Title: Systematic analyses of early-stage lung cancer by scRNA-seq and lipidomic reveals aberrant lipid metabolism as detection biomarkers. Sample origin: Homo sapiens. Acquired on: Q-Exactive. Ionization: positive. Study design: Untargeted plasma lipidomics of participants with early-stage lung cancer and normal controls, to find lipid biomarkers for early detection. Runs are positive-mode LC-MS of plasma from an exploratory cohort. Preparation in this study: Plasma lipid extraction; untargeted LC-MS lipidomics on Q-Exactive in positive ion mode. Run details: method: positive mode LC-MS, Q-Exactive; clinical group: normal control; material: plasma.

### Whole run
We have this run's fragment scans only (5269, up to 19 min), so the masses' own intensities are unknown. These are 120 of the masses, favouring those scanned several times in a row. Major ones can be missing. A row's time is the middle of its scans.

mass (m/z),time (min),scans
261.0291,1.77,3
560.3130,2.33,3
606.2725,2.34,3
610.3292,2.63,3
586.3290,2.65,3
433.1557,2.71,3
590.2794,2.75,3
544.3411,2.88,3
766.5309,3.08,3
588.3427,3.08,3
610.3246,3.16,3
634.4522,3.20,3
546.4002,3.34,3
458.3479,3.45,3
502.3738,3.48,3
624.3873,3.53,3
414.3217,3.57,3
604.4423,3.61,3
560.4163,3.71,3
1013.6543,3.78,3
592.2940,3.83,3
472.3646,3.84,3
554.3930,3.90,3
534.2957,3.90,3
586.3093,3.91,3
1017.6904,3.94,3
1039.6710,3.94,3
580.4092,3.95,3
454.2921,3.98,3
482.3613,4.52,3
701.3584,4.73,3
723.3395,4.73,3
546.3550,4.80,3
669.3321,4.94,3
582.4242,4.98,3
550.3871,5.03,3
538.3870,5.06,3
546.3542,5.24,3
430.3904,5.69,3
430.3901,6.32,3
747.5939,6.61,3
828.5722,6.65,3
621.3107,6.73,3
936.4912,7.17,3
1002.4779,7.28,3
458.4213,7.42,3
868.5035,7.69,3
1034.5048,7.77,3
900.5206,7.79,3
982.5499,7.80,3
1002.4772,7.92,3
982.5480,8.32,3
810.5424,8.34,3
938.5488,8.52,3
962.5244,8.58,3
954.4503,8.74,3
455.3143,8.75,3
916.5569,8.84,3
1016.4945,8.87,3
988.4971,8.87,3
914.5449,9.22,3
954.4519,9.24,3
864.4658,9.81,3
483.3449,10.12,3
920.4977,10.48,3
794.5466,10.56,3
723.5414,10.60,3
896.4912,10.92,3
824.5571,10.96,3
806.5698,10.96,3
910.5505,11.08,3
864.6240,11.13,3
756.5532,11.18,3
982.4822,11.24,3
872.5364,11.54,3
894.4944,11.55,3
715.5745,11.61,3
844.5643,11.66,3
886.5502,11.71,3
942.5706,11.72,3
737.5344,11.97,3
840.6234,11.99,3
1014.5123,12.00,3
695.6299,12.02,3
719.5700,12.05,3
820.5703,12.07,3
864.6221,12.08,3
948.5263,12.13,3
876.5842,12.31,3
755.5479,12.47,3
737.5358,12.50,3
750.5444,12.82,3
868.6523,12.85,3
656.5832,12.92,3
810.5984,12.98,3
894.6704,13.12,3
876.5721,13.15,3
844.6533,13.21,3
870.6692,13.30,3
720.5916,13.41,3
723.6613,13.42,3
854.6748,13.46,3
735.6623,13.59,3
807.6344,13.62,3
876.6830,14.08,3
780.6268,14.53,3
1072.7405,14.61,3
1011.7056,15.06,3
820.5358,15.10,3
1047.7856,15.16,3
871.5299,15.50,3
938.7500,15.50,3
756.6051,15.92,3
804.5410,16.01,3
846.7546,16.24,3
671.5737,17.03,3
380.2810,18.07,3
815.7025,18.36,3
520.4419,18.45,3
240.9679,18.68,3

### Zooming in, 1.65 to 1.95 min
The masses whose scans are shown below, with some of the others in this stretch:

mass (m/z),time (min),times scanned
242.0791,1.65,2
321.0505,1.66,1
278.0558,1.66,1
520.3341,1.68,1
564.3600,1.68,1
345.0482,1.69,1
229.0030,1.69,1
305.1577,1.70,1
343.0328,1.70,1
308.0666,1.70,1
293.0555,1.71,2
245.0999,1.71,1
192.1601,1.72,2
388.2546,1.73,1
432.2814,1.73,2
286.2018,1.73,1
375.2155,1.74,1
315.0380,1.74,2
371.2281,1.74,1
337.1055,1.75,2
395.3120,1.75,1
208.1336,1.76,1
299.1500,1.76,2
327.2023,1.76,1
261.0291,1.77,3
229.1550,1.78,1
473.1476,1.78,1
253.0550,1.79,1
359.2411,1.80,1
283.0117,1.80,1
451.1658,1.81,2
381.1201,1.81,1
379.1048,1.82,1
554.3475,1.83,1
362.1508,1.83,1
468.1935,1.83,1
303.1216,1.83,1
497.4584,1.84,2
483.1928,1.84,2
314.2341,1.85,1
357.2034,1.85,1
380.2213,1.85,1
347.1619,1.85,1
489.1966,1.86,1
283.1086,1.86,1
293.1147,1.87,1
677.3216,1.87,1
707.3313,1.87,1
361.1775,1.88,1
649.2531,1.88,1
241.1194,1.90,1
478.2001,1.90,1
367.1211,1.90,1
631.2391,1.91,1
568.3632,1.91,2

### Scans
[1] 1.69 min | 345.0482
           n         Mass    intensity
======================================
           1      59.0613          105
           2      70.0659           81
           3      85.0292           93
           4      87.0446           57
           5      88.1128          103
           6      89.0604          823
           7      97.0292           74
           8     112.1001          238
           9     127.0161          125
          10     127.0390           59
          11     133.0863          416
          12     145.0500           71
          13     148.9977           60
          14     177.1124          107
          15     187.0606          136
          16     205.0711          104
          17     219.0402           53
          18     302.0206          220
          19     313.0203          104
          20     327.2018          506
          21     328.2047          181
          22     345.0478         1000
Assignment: Fragments with one fitting formula: 89.0604 C4H9O2+, 88.1128 C5H14N+, 85.0292 C4H5O2+, 70.0659 C4H8N+, 59.0613 C2H7N2+. Possible markers: 89.0604 (polyethylene glycol unit).

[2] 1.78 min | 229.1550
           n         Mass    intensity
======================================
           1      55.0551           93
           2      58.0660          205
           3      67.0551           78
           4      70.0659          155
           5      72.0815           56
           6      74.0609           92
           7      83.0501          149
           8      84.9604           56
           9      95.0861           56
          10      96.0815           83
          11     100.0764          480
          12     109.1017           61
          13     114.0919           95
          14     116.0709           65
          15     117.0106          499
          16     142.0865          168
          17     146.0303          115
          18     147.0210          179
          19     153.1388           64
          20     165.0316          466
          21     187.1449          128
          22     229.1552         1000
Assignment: Peaks explained: 187.1449 C9H19N2O2+, 142.0865 C7H12NO2+, 100.0764 C5H10NO+, 83.0501 C5H7O+, 70.0659 C4H8N+, 58.0660 C3H8N+. Tentative composition C11H21N2O3+.

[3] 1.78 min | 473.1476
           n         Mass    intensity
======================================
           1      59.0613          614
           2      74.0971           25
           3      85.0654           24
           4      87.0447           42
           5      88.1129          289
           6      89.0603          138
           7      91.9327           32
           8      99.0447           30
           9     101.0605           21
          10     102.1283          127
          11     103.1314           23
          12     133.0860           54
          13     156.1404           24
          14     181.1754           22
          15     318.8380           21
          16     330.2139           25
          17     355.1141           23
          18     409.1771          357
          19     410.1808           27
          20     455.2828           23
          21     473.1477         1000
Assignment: Fragments with one fitting formula: 102.1283 C6H16N+, 89.0603 C4H9O2+, 88.1129 C5H14N+, 87.0447 C4H7O2+, 59.0613 C2H7N2+. Possible markers: 89.0603 (polyethylene glycol unit).

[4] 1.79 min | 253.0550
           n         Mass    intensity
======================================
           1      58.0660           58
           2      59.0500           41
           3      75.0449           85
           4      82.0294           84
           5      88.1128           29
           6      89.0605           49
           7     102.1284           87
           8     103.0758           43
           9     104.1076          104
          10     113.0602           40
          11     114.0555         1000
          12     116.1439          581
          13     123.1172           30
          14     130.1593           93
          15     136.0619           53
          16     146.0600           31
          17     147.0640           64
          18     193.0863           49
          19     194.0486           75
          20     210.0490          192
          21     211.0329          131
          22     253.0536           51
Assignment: Tentative composition C7H10N4NaO5+. This ion alone may not settle the call.

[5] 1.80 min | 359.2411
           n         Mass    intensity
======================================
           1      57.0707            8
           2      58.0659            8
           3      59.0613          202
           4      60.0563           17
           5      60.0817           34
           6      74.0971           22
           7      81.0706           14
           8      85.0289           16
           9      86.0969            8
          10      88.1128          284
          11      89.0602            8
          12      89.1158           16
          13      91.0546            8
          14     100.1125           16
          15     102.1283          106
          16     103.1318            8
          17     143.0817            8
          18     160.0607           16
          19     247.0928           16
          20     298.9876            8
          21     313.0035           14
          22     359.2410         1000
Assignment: Ion formula C17H36NaO6+; adduct and structure open. This ion alone may not settle the call.

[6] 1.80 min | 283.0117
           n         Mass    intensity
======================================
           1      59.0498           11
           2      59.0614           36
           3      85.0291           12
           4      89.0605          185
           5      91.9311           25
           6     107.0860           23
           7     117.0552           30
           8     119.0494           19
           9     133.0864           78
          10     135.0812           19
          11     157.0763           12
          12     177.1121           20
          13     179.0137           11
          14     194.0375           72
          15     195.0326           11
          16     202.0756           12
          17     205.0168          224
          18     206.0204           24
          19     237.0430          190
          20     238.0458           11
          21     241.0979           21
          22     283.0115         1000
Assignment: Fragments with one fitting formula: 117.0552 C5H9O3+, 89.0605 C4H9O2+, 85.0291 C4H5O2+, 59.0614 C2H7N2+, 59.0498 C3H7O+. Possible markers: 89.0605 (polyethylene glycol unit).

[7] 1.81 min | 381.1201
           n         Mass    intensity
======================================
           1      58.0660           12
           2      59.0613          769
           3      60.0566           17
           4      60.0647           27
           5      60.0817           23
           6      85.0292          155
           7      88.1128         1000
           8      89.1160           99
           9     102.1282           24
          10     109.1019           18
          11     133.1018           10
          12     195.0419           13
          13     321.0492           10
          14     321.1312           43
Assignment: Candidate ion formulas, none certain: C19H17N4O5+ 0.16. Fragments with one fitting formula: 88.1128 C5H14N+, 85.0292 C4H5O2+, 59.0613 C2H7N2+. Possible markers: 85.0292 (the acylcarnitine marker).

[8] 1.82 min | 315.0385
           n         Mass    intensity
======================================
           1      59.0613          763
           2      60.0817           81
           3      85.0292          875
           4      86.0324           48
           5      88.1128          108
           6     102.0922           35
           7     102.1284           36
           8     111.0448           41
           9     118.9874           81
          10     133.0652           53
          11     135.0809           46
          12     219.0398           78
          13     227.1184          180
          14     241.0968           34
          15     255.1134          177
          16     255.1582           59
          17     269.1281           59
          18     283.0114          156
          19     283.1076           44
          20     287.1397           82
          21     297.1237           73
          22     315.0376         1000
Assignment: Tentative composition C7H18NaO8P2+. This scan alone may not settle the call.

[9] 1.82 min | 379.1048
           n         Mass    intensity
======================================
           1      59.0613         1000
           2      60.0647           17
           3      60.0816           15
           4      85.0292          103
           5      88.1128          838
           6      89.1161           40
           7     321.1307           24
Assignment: Candidate ion formulas, none certain: C19H15N4O5+ 0.14. Fragments with one fitting formula: 88.1128 C5H14N+, 85.0292 C4H5O2+, 59.0613 C2H7N2+.

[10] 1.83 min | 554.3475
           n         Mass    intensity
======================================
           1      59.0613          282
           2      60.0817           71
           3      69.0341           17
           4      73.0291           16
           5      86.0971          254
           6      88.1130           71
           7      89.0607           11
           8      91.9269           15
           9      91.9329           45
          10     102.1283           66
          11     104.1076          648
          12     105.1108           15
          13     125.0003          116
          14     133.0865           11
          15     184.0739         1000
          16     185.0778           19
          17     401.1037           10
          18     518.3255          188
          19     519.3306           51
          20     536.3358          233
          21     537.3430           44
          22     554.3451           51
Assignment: Fragment formulas: 104.1076 C5H14NO+, 86.0971 C5H12N+. A weak lead: PC 18:0;O, C26H52NO9P, [M+H]+.

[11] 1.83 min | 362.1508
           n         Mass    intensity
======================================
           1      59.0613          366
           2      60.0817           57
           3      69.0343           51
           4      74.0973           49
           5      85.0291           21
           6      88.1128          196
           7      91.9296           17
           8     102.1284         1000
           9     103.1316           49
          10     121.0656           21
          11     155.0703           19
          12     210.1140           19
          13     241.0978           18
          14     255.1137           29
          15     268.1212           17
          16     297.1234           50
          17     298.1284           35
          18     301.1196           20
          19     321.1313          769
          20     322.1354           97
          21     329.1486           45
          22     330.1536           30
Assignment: [M+H]+ of C18H20FN3O4, probably Levofloxacin, CC1COc2c(N3CCN(C)CC3)c(F)cc3c(=O)c(C(=O)O)cn1c23. Class: Quinolines and derivatives. This scan alone may not settle the call.
Possible structures for C18H20FN3O4 [M+H]+ (probability): Levofloxacin, CC1COc2c(N3CCN(C)CC3)c(F)cc3c(=O)c(C(=O)O)cn1c23, p=0.71; COc1c(N2CCNCC2)c(F)cc2c(=O)c(C(=O)O)cn(C3CC3)c12, p=0.03; CC1COc2c(F)c(N3CCN(C)CC3)cc3c(=O)c(C(=O)O)cn1c23, p=0.03; CC1C(C(=O)O)Oc2c(N3CCN(C)CC3)c(F)cc3c(=O)ccn1c23, p=0.03; not listed, p=0.20

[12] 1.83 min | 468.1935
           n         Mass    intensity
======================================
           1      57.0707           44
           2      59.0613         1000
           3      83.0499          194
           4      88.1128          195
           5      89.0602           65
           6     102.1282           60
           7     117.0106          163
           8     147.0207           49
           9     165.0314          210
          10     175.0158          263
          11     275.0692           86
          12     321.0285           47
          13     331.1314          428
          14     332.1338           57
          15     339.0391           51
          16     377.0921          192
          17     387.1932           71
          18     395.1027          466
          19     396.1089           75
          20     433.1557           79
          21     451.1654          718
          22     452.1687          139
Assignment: Candidate ion formulas, none certain: C20H30N5O6S+ 0.11. Fragments with one fitting formula: 102.1282 C6H16N+, 89.0602 C4H9O2+, 88.1128 C5H14N+, 59.0613 C2H7N2+.

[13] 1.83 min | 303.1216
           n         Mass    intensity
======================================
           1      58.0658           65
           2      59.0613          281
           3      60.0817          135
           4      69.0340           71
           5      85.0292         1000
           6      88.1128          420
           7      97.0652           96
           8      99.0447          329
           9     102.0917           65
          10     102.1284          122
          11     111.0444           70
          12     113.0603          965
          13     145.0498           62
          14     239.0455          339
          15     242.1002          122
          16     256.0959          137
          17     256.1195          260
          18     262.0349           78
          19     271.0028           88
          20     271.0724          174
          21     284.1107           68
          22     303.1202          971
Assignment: Tentative composition C15H20NaO5+. This ion alone may not settle the call.

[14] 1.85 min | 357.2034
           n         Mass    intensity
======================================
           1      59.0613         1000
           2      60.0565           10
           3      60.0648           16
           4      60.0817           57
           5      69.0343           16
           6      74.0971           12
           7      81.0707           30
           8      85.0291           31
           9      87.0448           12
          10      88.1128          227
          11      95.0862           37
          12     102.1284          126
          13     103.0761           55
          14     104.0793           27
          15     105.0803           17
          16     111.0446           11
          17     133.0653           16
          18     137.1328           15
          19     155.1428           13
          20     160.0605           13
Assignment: Candidate ion formulas, none certain: C17H29N2O6+ 0.11. Fragments with one fitting formula: 102.1284 C6H16N+, 88.1128 C5H14N+, 60.0817 C3H10N+, 59.0613 C2H7N2+.

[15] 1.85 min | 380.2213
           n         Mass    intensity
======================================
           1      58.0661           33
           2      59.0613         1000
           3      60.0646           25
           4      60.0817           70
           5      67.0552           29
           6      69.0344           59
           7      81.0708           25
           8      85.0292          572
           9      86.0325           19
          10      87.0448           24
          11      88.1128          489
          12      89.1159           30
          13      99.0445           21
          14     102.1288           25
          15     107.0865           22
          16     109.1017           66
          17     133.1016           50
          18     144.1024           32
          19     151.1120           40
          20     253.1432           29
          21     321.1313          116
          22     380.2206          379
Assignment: Candidate ion formulas, none certain: C16H34N3O5S+ 0.10. Fragments with one fitting formula: 109.1017 C8H13+, 88.1128 C5H14N+, 85.0292 C4H5O2+, 60.0817 C3H10N+, 59.0613 C2H7N2+. Possible markers: 85.0292 (the acylcarnitine marker).

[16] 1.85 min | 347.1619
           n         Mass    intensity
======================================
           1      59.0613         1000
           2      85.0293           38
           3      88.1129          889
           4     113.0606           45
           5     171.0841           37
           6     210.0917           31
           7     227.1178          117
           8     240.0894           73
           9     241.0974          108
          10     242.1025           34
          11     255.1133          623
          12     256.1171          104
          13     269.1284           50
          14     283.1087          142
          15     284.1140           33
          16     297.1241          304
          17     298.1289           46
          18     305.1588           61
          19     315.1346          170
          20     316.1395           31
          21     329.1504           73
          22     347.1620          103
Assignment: Tentative composition C18H23N2O5+. This spectrum alone may not be enough to confirm it.

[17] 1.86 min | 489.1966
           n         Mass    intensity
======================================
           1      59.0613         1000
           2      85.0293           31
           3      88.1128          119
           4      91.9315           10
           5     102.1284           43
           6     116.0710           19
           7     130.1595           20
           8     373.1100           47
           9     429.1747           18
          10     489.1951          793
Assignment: Ion formula C20H34NaO12+; adduct and structure open. This ion alone may not settle the call. Some main peaks are unassigned, so the spectrum may be mixed.

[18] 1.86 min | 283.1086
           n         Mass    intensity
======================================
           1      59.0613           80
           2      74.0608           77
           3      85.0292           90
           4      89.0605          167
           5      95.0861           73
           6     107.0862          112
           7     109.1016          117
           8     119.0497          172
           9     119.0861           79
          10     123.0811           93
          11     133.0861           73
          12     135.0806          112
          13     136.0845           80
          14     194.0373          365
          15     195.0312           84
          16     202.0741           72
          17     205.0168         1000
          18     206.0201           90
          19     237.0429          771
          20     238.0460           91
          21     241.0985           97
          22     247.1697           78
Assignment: Likely formula C16H14N2O3 ([M+H]+, ion C16H15N2O3+). This scan alone may not settle the call.

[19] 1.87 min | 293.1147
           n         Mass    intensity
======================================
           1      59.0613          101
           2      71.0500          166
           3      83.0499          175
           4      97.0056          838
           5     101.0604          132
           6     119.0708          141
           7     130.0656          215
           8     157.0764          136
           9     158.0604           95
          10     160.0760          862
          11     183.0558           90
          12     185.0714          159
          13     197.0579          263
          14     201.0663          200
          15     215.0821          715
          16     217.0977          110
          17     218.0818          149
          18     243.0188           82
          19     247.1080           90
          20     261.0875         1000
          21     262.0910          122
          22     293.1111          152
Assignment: Likely calcium adduct ion: CaC11H22N2O3Na+.

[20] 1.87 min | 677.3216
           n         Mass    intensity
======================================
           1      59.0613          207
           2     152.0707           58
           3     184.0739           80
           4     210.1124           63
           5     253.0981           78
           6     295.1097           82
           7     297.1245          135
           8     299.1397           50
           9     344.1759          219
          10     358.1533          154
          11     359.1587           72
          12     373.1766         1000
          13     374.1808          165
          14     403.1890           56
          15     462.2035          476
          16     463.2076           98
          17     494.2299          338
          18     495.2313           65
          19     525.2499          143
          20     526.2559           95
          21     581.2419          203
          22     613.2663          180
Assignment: Fragments: 494.2299 C27H32N3O6+, 462.2035 C26H28N3O5+. Tentative composition C36H45N4O9+.

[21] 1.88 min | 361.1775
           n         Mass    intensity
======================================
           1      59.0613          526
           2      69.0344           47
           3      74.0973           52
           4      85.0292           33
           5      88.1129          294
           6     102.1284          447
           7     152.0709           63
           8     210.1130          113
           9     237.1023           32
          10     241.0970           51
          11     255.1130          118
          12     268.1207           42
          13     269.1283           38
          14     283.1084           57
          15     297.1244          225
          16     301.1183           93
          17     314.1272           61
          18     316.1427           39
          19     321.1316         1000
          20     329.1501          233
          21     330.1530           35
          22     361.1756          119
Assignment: Ion formula C22H26NaO3+; adduct and structure open. This ion alone may not settle the call. Some main peaks are unassigned, so the spectrum may be mixed.

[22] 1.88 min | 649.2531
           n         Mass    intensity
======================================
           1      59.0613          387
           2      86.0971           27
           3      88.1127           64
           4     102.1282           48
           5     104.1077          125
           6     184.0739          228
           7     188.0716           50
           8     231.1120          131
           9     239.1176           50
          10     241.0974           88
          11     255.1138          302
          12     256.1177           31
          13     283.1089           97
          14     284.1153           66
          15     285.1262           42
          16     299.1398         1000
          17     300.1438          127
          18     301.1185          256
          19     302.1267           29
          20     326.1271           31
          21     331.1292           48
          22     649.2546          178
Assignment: Fragments with one fitting formula: 104.1077 C5H14NO+, 88.1127 C5H14N+, 59.0613 C2H7N2+.

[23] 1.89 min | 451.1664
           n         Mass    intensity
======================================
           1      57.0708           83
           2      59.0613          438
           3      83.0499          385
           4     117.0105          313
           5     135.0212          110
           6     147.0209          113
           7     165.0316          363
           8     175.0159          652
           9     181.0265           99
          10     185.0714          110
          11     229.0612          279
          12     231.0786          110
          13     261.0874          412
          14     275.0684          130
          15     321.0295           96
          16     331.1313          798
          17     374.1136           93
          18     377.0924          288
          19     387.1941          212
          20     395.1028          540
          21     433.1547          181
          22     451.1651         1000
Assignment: Fragment formulas: 395.1028 C15H25O8P2+, 175.0159 C6H8O4P+, 165.0316 C5H10O4P+, 83.0499 C5H7O+. Tentative composition C19H33O8P2+.

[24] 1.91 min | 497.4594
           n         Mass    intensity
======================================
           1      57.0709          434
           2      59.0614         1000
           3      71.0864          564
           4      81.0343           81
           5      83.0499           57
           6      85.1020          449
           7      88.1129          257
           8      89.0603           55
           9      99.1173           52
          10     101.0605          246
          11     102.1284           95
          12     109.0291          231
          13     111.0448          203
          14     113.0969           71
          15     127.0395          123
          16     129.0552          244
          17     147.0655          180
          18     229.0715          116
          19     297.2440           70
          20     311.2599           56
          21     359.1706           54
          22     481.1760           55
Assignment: Ion formula C31H61O4+; adduct and structure open. Class: Fatty Acyls. This scan alone may not settle the call.

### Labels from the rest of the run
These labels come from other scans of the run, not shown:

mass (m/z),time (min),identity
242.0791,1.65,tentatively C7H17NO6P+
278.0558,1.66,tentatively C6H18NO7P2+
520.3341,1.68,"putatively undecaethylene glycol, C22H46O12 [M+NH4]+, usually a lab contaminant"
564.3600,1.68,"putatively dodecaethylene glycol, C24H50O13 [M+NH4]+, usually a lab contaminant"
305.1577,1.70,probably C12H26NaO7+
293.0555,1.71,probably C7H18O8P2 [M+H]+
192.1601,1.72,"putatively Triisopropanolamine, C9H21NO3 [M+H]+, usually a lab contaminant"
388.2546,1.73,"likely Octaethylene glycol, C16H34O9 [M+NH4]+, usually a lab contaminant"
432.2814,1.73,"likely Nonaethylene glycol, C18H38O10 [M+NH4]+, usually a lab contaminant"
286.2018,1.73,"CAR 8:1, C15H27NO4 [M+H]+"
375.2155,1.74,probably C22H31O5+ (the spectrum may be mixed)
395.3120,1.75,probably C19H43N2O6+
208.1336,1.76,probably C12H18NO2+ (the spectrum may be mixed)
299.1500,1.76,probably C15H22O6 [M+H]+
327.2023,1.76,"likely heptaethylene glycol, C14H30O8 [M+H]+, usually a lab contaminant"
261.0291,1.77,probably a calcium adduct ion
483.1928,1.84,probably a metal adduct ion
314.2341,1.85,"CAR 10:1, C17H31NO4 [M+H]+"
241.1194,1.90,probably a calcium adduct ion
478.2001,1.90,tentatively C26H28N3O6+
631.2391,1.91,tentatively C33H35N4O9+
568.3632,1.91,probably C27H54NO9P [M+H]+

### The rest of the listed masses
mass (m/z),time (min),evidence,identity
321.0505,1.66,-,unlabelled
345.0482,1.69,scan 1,unlabelled
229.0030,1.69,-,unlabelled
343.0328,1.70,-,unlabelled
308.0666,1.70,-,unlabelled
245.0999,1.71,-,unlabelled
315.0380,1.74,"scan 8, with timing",probably [M+Na]+ of the molecule that gives 293.0555 (C7H18O8P2)
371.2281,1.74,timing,"probably [M+H]+ of the molecule that gives 388.2546 (likely Octaethylene glycol), usually a lab contaminant"
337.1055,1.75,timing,probably [M+K]+ of the molecule that gives 299.1500 (C15H22O6)
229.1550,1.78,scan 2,tentatively C11H21N2O3+
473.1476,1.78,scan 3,unlabelled
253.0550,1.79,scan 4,tentatively C7H10N4NaO5+
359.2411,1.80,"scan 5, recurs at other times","probably C17H36NaO6+ (perhaps background, or a peak's tail)"
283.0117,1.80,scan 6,unlabelled
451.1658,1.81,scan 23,tentatively C19H33O8P2+
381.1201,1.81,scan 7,unlabelled
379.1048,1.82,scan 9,unlabelled
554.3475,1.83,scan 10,"tentatively PC 18:0;O, C26H52NO9P [M+H]+"
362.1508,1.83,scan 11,"likely Levofloxacin, C18H20FN3O4 [M+H]+"
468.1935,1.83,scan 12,unlabelled
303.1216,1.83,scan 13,tentatively C15H20NaO5+
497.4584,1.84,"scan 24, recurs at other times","probably C31H61O4+ (perhaps background, or a peak's tail)"
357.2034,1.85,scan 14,unlabelled
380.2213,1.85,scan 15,unlabelled
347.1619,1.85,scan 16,tentatively C18H23N2O5+
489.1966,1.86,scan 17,probably C20H34NaO12+ (the spectrum may be mixed)
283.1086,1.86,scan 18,probably C16H14N2O3 [M+H]+
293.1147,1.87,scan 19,probably a calcium adduct ion
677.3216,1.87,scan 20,tentatively C36H45N4O9+
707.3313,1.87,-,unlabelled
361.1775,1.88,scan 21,probably C22H26NaO3+ (the spectrum may be mixed)
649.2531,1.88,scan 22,unlabelled
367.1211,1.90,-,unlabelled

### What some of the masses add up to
- At 1.71 min, 2 masses probably come from one molecule, C7H18O8P2: 293.0555 [M+H]+ and 315.0380 [M+Na]+.
- At 1.73 min, 2 masses probably come from one molecule, likely Octaethylene glycol (C16H34O9), usually a lab contaminant: 388.2546 [M+NH4]+ and 371.2281 [M+H]+.
- At 1.76 min, 2 masses probably come from one molecule, C15H22O6: 299.1500 [M+H]+ and 337.1055 [M+K]+.